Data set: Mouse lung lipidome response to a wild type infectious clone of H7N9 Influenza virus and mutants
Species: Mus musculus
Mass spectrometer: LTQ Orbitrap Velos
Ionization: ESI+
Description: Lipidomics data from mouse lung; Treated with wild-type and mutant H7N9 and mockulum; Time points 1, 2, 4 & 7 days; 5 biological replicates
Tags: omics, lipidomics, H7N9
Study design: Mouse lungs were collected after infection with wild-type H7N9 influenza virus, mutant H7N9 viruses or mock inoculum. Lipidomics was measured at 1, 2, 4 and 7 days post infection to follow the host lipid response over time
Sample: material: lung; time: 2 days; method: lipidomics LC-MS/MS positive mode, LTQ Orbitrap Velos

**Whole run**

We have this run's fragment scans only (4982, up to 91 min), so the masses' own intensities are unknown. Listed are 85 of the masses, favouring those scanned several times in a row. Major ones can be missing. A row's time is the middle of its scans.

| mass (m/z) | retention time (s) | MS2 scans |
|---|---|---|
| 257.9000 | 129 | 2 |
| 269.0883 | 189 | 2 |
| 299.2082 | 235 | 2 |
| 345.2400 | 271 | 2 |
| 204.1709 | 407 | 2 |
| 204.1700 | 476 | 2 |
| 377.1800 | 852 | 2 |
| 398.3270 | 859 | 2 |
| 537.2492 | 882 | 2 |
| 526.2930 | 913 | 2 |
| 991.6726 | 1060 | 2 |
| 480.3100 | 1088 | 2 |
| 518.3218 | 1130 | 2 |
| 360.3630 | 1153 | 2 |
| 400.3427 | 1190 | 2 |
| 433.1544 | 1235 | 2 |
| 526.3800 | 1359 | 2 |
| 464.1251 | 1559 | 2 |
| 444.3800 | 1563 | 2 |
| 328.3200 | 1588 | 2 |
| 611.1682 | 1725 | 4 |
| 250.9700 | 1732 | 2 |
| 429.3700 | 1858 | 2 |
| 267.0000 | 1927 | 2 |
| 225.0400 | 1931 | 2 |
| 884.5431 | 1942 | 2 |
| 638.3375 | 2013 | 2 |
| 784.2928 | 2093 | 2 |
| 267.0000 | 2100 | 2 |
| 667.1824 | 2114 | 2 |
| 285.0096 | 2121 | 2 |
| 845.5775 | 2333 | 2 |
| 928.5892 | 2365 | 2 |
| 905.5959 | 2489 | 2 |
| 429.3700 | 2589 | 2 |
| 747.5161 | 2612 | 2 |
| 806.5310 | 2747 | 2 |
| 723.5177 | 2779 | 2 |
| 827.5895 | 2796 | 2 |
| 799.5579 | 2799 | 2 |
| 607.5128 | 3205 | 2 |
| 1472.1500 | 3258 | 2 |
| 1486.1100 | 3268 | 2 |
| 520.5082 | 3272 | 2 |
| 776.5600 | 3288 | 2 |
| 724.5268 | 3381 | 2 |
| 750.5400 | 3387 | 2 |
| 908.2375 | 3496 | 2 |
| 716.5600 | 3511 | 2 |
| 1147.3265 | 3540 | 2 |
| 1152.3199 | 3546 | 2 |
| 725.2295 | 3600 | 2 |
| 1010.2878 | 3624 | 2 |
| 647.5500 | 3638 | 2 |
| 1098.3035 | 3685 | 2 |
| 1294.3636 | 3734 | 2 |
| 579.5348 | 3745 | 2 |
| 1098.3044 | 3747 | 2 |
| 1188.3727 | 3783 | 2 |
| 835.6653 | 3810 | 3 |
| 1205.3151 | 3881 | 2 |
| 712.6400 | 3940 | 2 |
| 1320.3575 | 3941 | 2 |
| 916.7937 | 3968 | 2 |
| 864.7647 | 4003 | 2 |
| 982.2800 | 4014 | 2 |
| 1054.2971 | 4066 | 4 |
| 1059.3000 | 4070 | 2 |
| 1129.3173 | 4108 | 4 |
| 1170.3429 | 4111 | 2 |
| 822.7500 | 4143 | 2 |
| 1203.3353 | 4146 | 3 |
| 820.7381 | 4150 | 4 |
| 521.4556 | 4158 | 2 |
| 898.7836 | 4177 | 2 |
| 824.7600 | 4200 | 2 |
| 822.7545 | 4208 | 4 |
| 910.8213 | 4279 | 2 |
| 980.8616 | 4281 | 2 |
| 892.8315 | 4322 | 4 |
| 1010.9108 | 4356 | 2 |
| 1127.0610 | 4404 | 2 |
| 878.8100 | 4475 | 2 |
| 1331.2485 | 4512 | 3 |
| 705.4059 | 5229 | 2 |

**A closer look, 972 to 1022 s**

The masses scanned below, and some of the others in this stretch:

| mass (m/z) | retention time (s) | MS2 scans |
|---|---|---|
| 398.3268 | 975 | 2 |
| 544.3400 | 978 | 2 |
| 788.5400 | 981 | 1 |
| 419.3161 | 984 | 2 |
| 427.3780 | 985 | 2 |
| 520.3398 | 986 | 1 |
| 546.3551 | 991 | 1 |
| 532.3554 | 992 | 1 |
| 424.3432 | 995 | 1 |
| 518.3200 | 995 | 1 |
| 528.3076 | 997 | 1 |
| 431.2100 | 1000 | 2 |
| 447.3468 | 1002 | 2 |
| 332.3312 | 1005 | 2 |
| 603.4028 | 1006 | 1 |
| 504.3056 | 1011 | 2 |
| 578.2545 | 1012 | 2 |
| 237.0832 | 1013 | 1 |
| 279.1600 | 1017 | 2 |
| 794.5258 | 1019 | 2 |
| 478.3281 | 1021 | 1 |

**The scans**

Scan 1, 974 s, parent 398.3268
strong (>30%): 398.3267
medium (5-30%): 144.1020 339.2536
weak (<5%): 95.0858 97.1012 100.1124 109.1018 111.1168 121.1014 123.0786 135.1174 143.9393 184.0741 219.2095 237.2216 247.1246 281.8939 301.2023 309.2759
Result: Ion formula C23H44NO4+; adduct and structure open. Class: Fatty Acyls.

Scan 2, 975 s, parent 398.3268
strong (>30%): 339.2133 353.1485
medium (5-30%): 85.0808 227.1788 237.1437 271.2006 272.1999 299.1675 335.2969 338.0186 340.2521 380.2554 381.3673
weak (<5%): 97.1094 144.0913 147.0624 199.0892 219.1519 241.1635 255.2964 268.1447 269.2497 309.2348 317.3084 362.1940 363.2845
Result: Ion formula C23H44NO4+; adduct and structure open. This scan alone may not settle the call. Some main peaks are unassigned, so the spectrum may be mixed.

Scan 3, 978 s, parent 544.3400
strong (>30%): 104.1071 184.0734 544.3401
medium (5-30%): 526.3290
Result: lysophosphatidylcholine; LPC 20:4; C28H50NO7P; [M+H]+.

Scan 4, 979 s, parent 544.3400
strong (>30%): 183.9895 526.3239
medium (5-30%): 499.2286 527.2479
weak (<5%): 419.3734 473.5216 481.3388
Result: Ion formula C28H51NO7P+; adduct and structure open. This scan alone may not settle the call.

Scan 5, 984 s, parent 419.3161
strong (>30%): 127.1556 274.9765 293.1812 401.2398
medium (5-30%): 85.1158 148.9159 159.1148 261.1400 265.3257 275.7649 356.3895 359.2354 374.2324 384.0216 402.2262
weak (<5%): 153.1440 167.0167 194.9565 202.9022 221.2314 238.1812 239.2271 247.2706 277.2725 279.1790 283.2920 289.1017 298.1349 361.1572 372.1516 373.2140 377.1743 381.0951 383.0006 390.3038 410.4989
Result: Best ion formula, uncertain: C26H43O4+. This scan alone may not settle the call. Some main peaks are unassigned, so the spectrum may be mixed.

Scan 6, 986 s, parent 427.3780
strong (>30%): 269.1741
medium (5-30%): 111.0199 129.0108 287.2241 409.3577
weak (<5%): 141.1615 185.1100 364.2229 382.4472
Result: Ion formula C26H51O4+; adduct and structure open. This scan alone may not settle the call. Some main peaks are unassigned, so the spectrum may be mixed.

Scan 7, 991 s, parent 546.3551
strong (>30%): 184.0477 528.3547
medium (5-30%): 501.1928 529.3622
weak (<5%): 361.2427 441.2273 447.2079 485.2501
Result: Ion formula C28H53NO7P+; adduct and structure open. This scan alone may not settle the call. Some main peaks are unassigned, so the spectrum may be mixed.

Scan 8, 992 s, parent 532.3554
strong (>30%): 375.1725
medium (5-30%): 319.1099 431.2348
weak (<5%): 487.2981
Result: Candidate ion formulas, none certain: C31H51NO4P+, score 0.37.

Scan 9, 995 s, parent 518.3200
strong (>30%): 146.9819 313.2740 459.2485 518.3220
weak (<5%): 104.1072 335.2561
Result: Losses from the precursor: C3H9N to 459.2485. Likely formula C24H50NO7P ([M+Na]+, ion C24H50NNaO7P+). Class: Glycerophospholipids.

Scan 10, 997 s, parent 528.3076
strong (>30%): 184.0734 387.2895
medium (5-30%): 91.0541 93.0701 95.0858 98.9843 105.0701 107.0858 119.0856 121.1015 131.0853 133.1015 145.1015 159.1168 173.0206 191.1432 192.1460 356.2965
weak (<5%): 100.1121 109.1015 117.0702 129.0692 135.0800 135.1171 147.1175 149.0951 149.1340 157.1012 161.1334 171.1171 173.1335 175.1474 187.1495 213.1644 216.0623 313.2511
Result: Ion formula C27H47NO7P+; adduct and structure open. Class: Glycerophospholipids.

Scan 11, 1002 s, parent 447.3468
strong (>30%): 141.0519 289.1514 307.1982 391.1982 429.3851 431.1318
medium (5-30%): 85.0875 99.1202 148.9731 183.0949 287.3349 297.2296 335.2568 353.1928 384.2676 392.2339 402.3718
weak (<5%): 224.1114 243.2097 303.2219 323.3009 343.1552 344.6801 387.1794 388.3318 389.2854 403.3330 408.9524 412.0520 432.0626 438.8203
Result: Best ion formula, uncertain: C28H47O4+. This scan alone may not settle the call. Some main peaks are unassigned, so the spectrum may be mixed.

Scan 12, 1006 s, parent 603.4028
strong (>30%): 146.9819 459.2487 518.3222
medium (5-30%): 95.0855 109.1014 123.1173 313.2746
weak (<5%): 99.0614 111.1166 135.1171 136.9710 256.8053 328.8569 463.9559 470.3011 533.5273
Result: Fragments with one fitting formula: 123.1173 C9H15+, 109.1014 C8H13+, 95.0855 C7H11+.

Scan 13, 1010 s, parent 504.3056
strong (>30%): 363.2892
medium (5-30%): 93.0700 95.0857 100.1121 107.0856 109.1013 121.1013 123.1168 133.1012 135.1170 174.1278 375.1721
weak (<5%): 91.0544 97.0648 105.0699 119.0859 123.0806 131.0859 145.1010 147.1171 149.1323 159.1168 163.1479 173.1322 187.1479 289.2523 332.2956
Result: Level 3: LPE 20:3 | C25H46NO7P | [M+H]+.

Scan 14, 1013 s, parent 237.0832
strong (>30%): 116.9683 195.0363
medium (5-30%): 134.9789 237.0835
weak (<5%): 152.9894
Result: Likely inorganic or metal-containing ion.

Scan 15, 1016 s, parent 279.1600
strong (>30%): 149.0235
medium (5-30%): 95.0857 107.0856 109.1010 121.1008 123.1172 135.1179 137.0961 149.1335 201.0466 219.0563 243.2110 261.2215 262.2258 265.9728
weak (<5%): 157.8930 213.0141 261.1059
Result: Likely formula C16H22O4 ([M+H]+, ion C16H23O4+). Class: Benzene and substituted derivatives.

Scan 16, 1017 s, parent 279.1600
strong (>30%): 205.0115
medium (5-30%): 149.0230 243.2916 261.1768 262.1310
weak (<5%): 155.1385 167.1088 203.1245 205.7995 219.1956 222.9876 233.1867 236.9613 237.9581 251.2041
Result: Ion formula C16H23O4+; adduct and structure open. This scan alone may not settle the call. Some main peaks are unassigned, so the spectrum may be mixed.

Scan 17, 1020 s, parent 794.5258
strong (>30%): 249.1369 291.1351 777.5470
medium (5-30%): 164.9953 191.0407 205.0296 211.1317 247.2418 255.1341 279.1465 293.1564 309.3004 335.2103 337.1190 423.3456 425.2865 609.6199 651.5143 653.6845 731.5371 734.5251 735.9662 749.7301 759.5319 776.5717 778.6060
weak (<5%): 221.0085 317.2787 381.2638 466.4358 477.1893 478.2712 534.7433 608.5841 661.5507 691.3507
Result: Ion formula C40H76NO14+; adduct and structure open. This scan alone may not settle the call.

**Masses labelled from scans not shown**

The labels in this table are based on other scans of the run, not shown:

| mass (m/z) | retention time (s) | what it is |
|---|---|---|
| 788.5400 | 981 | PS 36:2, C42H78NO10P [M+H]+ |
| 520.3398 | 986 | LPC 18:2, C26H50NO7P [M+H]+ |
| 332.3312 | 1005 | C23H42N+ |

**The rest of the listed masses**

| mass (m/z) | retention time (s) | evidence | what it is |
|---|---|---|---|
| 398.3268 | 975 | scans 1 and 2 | C23H44NO4+ |
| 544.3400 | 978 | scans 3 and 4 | LPC 20:4, C28H50NO7P [M+H]+ |
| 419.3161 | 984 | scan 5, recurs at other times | tentatively C26H43O4+ (the spectrum may be mixed) (perhaps background, or a peak's tail) |
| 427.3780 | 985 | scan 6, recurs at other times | probably C26H51O4+ (the spectrum may be mixed) (perhaps background, or a peak's tail) |
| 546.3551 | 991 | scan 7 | probably C28H53NO7P+ (the spectrum may be mixed) |
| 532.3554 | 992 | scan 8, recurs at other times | unassigned (perhaps background, or a peak's tail) |
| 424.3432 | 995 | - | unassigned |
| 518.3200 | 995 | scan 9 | probably C24H50NO7P [M+Na]+ |
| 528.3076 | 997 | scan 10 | C27H47NO7P+ |
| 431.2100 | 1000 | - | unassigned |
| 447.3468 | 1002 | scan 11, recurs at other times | tentatively C28H47O4+ (the spectrum may be mixed) (perhaps background, or a peak's tail) |
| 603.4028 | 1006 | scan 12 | unassigned |
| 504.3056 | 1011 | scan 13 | LPE 20:3, C25H46NO7P [M+H]+ |
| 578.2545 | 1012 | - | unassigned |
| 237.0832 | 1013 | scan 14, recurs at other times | probably an inorganic or metal-containing ion (perhaps background, or a peak's tail) |
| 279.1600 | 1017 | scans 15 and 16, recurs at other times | probably C16H22O4 [M+H]+ (perhaps background, or a peak's tail) |
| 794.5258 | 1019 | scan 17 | probably C40H76NO14+ |
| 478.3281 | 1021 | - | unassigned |